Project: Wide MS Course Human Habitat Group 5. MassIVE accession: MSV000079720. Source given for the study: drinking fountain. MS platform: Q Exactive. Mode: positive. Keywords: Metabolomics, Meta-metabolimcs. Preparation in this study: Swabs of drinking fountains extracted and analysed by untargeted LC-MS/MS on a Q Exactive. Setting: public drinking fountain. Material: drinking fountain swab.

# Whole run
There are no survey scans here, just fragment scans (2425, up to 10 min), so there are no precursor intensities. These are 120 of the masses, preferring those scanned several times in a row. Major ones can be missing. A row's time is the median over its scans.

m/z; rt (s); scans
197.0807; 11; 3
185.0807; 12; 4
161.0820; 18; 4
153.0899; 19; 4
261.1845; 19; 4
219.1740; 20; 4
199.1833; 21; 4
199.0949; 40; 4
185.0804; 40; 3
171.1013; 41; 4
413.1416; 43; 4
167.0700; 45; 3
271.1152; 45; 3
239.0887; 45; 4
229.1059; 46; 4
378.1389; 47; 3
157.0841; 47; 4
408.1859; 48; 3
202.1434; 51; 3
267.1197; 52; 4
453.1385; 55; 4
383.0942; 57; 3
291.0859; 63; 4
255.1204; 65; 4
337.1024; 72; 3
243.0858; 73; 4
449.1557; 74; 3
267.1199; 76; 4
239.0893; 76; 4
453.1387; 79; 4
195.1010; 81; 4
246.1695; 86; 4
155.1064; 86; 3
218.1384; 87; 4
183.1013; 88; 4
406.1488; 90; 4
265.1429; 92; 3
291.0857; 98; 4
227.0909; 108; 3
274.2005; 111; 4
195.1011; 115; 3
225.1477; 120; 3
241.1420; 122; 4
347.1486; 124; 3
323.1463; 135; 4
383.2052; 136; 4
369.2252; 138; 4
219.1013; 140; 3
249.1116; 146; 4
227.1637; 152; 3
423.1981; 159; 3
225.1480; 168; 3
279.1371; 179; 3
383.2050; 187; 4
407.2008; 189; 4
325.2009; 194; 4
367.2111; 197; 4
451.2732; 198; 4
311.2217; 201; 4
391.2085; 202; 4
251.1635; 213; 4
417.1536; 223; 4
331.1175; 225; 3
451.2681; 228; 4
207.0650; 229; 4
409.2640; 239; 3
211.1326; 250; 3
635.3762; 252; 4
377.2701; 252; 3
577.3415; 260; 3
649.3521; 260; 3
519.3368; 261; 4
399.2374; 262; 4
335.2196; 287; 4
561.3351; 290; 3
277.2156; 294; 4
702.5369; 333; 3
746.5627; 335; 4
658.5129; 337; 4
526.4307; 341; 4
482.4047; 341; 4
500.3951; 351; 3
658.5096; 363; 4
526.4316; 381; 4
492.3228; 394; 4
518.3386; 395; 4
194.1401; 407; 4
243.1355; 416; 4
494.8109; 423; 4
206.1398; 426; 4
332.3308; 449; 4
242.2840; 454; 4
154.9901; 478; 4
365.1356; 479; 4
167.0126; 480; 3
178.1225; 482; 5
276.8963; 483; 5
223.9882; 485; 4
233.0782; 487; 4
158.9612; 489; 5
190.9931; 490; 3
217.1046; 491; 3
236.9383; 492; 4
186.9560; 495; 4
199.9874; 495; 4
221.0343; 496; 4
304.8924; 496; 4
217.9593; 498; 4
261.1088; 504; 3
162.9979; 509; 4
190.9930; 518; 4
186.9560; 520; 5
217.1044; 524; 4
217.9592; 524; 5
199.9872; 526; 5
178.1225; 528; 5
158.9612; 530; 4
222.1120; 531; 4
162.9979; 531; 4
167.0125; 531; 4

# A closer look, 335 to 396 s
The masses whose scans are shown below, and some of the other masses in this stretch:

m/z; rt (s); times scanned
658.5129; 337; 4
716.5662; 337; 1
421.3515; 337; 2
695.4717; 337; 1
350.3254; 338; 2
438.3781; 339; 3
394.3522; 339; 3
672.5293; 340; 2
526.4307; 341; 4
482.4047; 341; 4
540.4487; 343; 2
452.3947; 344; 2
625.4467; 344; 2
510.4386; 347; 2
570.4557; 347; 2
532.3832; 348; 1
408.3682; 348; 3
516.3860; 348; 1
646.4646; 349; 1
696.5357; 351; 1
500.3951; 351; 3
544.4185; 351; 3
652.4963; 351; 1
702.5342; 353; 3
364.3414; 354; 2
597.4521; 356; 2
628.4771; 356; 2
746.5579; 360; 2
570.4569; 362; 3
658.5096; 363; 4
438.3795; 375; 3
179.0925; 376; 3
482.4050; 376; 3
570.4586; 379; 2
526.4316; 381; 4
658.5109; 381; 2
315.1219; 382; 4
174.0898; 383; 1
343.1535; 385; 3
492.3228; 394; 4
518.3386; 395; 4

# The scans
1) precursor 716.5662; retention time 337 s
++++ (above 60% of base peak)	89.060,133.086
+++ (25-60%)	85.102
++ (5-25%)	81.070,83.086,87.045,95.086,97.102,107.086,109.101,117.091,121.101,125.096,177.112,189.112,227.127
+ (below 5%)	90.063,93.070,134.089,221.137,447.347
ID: Tentative formulas, best first: C40H78NO9+ 0.86. The first would be C40H77NO9 as [M+H]+. Under C40H78NO9+: fragments: 227.127 C12H19O4+, 189.112 C9H17O4+, 117.091 C6H13O2+, 109.101 C8H13+, 107.086 C8H11+, 97.102 C7H13+, 95.086 C7H11+, 93.070 C7H9+, 87.045 C4H7O2+, 85.102 C6H13+, 83.086 C6H11+, 81.070 C6H9+. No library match.

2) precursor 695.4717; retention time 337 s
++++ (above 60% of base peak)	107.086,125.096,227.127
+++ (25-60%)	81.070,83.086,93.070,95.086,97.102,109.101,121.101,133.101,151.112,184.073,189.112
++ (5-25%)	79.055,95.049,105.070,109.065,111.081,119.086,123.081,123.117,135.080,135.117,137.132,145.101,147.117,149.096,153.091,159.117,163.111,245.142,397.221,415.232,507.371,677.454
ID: Tentative formulas, best first: C39H67O10+ 0.80. The first would be C39H66O10 as [M+H]+. Under C39H67O10+: fragment formulas: 415.232 C21H35O8+, 397.221 C21H33O7+, 227.127 C12H19O4+, 189.112 C9H17O4+, 163.111 C11H15O+, 159.117 C12H15+, 151.112 C10H15O+, 147.117 C11H15+, 145.101 C11H13+, 137.132 C10H17+, 135.117 C10H15+, 123.117 C9H15+, 119.086 C9H11+, 111.081 C7H11O+, 109.101 C8H13+, 109.065 C7H9O+, 107.086 C8H11+, 105.070 C8H9+, 97.102 C7H13+, 95.086 C7H11+, 95.049 C6H7O+, 93.070 C7H9+, 83.086 C6H11+, 81.070 C6H9+, 79.055 C6H7+. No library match.

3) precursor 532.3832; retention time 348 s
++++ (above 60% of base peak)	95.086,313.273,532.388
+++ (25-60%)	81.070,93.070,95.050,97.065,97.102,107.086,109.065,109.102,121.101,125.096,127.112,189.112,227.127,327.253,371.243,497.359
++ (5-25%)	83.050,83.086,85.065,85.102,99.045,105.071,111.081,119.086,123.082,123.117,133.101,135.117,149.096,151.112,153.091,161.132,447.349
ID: Tentative formulas, best first: C28H54NO8+ 0.74. Under C28H54NO8+: assigned ions: 371.243 C20H35O6+, 327.253 C19H35O4+, 313.273 C19H37O3+, 227.127 C12H19O4+, 189.112 C9H17O4+, 161.132 C12H17+, 151.112 C10H15O+, 135.117 C10H15+, 127.112 C8H15O+, 123.117 C9H15+, 119.086 C9H11+, 111.081 C7H11O+, 109.102 C8H13+, 109.065 C7H9O+, 107.086 C8H11+, 97.102 C7H13+, 97.065 C6H9O+, 95.086 C7H11+, 95.050 C6H7O+, 93.070 C7H9+, 85.102 C6H13+, 85.065 C5H9O+, 83.086 C6H11+, 83.050 C5H7O+, 81.070 C6H9+. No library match.

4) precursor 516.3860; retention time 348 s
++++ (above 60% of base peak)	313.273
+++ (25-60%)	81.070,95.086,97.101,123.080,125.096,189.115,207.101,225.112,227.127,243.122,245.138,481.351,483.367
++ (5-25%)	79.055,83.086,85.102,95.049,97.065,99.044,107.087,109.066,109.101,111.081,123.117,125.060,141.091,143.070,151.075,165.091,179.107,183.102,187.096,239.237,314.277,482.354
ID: The ion is C28H54NO7+. Confidence 0.90. Likely class: Glycerolipids. A better scan would help confirm this.
Peak formulas, by exact mass: 79.055 C6H7+; 81.070 C6H9+; 83.086 C6H11+; 85.102 C6H13+; 95.049 C6H7O+; 95.086 C7H11+; 97.065 C6H9O+; 97.101 C7H13+; 99.044 C5H7O2+; 109.101 C8H13+; 111.081 C7H11O+; 123.117 C9H15+; 125.060 C7H9O2+; 141.091 C8H13O2+; 143.070 C7H11O3+; 151.075 C9H11O2+; 165.091 C10H13O2+; 179.107 C11H15O2+; 183.102 C10H15O3+; 187.096 C9H15O4+; 189.115 C12H15NO+•; 207.101 C12H15O3+; 225.112 C12H17O4+; 227.127 C12H19O4+; 239.237 C16H31O+; 243.122 C12H19O5+; 245.138 C12H21O5+; 313.273 C19H37O3+; 481.351 C28H49O6+ (H2O + NH3 lost)

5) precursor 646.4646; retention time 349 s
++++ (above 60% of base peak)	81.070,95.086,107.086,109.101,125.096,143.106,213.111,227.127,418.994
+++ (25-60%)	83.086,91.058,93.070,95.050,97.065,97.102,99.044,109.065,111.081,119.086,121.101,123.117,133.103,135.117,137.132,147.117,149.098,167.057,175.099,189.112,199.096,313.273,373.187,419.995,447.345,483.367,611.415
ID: By mass alone: 147.117 C11H15+, 143.106 C8H15O2+, 137.132 C10H17+, 135.117 C10H15+, 123.117 C9H15+, 119.086 C9H11+, 111.081 C7H11O+, 109.101 C8H13+, 109.065 C7H9O+, 107.086 C8H11+, 99.044 C5H7O2+, 97.102 C7H13+, 97.065 C6H9O+, 95.086 C7H11+, 95.050 C6H7O+, 93.070 C7H9+, 83.086 C6H11+, 81.070 C6H9+. No formula scored well. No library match.

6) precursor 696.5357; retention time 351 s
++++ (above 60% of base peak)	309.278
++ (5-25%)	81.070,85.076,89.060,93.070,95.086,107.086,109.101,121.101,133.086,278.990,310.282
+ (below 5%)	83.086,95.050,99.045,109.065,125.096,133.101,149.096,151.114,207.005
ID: By mass alone: 109.101 C8H13+, 107.086 C8H11+, 95.086 C7H11+, 93.070 C7H9+, 89.060 C4H9O2+, 85.076 C4H9N2+, 81.070 C6H9+. No formula scored well. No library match.

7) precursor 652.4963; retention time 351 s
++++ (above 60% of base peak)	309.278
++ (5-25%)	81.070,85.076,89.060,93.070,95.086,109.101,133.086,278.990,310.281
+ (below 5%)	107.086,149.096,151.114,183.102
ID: Ion formula probably C34H70NO10+. A better scan would help confirm this. Confidence 0.56.
Candidates for C34H66O10 [M+NH4]+, with the chance of each: CCCCCCCCC=CCCCCCCCC(=O)OCCOCCOCCOCCOCCOCCOCCOCCO, p=0.31; none of these, p=0.69
Peak formulas, by exact mass: 81.070 C6H9+; 93.070 C7H9+; 95.086 C7H11+; 107.086 C8H11+; 109.101 C8H13+; 183.102 C10H15O3+; 309.278 C20H37O2+

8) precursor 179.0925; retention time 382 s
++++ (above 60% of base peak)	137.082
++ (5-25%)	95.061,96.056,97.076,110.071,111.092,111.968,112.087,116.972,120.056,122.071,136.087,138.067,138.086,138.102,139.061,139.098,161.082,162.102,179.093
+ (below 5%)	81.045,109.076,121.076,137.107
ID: C8H11N4O+; most likely C8H10N4O as [M+H]+. No structure assigned. Confidence 0.84.
Peak formulas, by exact mass: 81.045 C4H5N2+ (C4H6N2O lost); 95.061 C5H7N2+ (C3H4N2O lost); 96.056 C4H6N3+ (C4H5NO lost); 97.076 C5H9N2+ (C3H2N2O lost); 109.076 C6H9N2+ (C2H2N2O lost); 110.071 C5H8N3+ (C3H3NO lost); 111.092 C6H11N2+ (C2N2O lost); 112.087 C5H10N3+ (C3HNO lost); 120.056 C6H6N3+ (C2H5NO lost); 121.076 C7H9N2+ (CH2N2O lost); 122.071 C6H8N3+ (C2H3NO lost); 136.087 C7H10N3+ (HNCO lost); 137.082 C6H9N4+ (C2H2O lost); 139.061 C5H7N4O+ (C3H4 lost); 161.082 C8H9N4+ (H2O lost); 179.093 C8H11N4O+ precursor

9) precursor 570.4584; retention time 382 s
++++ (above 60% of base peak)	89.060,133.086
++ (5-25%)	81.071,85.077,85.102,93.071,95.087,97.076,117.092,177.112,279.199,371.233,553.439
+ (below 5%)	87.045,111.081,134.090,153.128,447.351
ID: Ion formula probably C29H64NO9+. A better scan would help confirm this. Confidence 0.67.
Candidates for C29H60O9 [M+NH4]+, with the chance of each: CCCCCCCCCCCC(C)OCCOCCOCCOCCOCCOCCOCCOCCO, p=0.16; CCCCCCCCCCCCCOCCOCCOCCOCCOCCOCCOCCOCCO, p=0.09; none of these, p=0.75
Peak formulas, by exact mass: 85.102 C6H13+; 89.060 C4H9O2+; 111.081 C7H11O+; 153.128 C10H17O+; 177.112 C8H17O4+

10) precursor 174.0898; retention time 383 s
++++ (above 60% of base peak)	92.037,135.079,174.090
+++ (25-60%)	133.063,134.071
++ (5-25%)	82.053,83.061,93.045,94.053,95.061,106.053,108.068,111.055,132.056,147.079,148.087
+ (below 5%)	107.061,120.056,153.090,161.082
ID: By mass alone: 134.071 C7H8N3+, 132.056 C7H6N3+, 120.056 C6H6N3+, 107.061 C6H7N2+, 95.061 C5H7N2+, 83.061 C4H7N2+. No formula scored well. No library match.

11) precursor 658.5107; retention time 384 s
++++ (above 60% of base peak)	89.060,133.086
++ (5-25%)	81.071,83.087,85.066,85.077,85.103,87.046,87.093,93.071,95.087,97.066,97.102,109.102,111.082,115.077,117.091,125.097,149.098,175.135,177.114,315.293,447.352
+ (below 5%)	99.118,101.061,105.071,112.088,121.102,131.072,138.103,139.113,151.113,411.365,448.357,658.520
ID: [M+NH4]+ of C33H68O11; a weak lead is C13-Alcohol-10-ethoxylate, CCCCCCCCCCCCCOCCOCCOCCOCCOCCOCCOCCOCCOCCOCCO or something close to it. Confidence 0.51. Likely class: Organooxygen compounds. A better scan would help confirm this.
Candidates for C33H68O11 [M+NH4]+, with the chance of each: C13-Alcohol-10-ethoxylate, CCCCCCCCCCCCCOCCOCCOCCOCCOCCOCCOCCOCCOCCOCCO, p=0.33; CC(C)CCCCCCCCCCOCCOCCOCCOCCOCCOCCOCCOCCOCCOCCO, p=0.04; none of these, p=0.63
Peak formulas, by exact mass: 81.071 C6H9+; 89.060 C4H9O2+; 105.071 C8H9+; 117.091 C6H13O2+; 177.114 C11H15NO+•

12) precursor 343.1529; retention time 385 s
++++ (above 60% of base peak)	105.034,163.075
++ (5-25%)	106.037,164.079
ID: [M+H]+ of C20H22O5; probably Di(propylene glycol) dibenzoate, CC(COCC(C)OC(=O)c1ccccc1)OC(=O)c1ccccc1 or a near isomer. Confidence 0.84. Likely class: Benzene and substituted derivatives.
Candidates for C20H22O5 [M+H]+, with the chance of each: Di(propylene glycol) dibenzoate, CC(COCC(C)OC(=O)c1ccccc1)OC(=O)c1ccccc1, p=0.31; 2-(2-benzoyloxypropoxy)propyl benzoate, CC(COC(=O)c1ccccc1)OCC(C)OC(=O)c1ccccc1, p=0.11; 3-(3-benzoyloxypropoxy)propyl benzoate, O=C(OCCCOCCCOC(=O)c1ccccc1)c1ccccc1, p=0.10; 2-(1-benzoyloxypropan-2-yloxy)propyl benzoate, CC(COC(=O)c1ccccc1)OC(C)COC(=O)c1ccccc1, p=0.09; none of these, p=0.39
Peak formulas, by exact mass: 105.034 C7H5O+; 163.075 C10H11O2+

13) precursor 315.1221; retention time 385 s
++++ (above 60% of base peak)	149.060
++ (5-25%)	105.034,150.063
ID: [M+H]+ of C18H18O5; best candidate, uncertain: Diethylene glycol dibenzoate, O=C(OCCOCCOC(=O)c1ccccc1)c1ccccc1. Confidence 0.57.
Candidates for C18H18O5 [M+H]+, with the chance of each: Diethylene glycol dibenzoate, O=C(OCCOCCOC(=O)c1ccccc1)c1ccccc1, p=0.57; none of these, p=0.43
Peak formulas, by exact mass: 105.034 C7H5O+; 149.060 C9H9O2+

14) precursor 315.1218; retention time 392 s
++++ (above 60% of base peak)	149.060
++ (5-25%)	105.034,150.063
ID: [M+H]+ of C18H18O5; best candidate, uncertain: Diethylene glycol dibenzoate, O=C(OCCOCCOC(=O)c1ccccc1)c1ccccc1. Confidence 0.57.
Candidates for C18H18O5 [M+H]+, with the chance of each: Diethylene glycol dibenzoate, O=C(OCCOCCOC(=O)c1ccccc1)c1ccccc1, p=0.57; none of these, p=0.43
Peak formulas, by exact mass: 105.034 C7H5O+; 149.060 C9H9O2+

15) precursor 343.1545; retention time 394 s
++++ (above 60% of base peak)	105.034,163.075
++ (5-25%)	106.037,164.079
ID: [M+H]+ of C20H22O5; probably Di(propylene glycol) dibenzoate, CC(COCC(C)OC(=O)c1ccccc1)OC(=O)c1ccccc1 or a near isomer. Confidence 0.84.
Candidates for C20H22O5 [M+H]+, with the chance of each: Di(propylene glycol) dibenzoate, CC(COCC(C)OC(=O)c1ccccc1)OC(=O)c1ccccc1, p=0.31; 2-(2-benzoyloxypropoxy)propyl benzoate, CC(COC(=O)c1ccccc1)OCC(C)OC(=O)c1ccccc1, p=0.11; 3-(3-benzoyloxypropoxy)propyl benzoate, O=C(OCCCOCCCOC(=O)c1ccccc1)c1ccccc1, p=0.10; 2-(1-benzoyloxypropan-2-yloxy)propyl benzoate, CC(COC(=O)c1ccccc1)OC(C)COC(=O)c1ccccc1, p=0.09; none of these, p=0.39
Peak formulas, by exact mass: 105.034 C7H5O+; 163.075 C10H11O2+

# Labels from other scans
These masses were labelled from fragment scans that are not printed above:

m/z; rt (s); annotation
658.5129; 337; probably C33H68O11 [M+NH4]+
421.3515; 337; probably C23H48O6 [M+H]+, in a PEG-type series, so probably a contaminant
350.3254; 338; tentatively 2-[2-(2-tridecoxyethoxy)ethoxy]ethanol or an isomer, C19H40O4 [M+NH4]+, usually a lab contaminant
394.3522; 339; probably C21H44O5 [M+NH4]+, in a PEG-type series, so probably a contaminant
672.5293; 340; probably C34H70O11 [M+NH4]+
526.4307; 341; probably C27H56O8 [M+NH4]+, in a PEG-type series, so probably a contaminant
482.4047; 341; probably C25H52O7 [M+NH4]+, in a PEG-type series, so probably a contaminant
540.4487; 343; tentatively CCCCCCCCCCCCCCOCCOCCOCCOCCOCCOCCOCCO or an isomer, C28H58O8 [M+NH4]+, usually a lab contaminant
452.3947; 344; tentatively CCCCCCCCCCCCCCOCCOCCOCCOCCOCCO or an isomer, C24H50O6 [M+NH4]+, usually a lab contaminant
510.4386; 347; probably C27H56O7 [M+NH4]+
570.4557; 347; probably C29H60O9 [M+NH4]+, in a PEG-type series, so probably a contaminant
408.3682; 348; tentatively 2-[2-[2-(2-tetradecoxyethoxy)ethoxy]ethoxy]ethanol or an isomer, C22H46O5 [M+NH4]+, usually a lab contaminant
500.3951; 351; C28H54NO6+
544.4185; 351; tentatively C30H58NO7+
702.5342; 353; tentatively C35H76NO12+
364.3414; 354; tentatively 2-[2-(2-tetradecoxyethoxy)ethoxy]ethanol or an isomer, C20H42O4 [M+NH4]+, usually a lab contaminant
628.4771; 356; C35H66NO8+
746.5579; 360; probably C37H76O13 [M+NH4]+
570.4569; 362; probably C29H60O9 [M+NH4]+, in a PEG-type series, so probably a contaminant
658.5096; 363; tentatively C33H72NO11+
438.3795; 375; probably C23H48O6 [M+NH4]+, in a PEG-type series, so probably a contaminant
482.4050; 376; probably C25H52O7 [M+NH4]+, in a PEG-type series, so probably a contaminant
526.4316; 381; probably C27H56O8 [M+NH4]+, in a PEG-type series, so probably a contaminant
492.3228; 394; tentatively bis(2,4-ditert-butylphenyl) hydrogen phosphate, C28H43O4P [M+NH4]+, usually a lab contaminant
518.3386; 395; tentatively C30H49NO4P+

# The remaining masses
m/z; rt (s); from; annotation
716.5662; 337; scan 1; unknown
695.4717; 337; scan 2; unknown
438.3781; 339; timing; probably [M+NH4]+ of the molecule that gives 421.3515 (C23H48O6), in a PEG-type series, so probably a contaminant
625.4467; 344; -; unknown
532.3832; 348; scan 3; unknown
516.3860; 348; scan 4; probably C28H54NO7+
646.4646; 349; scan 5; unknown
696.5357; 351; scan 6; unknown
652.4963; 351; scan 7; tentatively C34H70NO10+
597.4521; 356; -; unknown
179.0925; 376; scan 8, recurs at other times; probably C8H10N4O [M+H]+ (perhaps background, or a peak's tail)
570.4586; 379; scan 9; tentatively C29H64NO9+, in a PEG-type series, so probably a contaminant
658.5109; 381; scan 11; tentatively C13-Alcohol-10-ethoxylate or an isomer, C33H68O11 [M+NH4]+, usually a lab contaminant
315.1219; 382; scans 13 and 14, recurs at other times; tentatively Diethylene glycol dibenzoate, C18H18O5 [M+H]+, usually a lab contaminant (perhaps background, or a peak's tail)
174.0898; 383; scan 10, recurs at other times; unknown (perhaps background, or a peak's tail)
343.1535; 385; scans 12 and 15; likely Di(propylene glycol) dibenzoate or an isomer, C20H22O5 [M+H]+, usually a lab contaminant

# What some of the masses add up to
- At 337 s, 2 masses probably come from one molecule, C23H48O6, in a PEG-type series, so probably a contaminant: 421.3515 [M+H]+ and 438.3781 [M+NH4]+.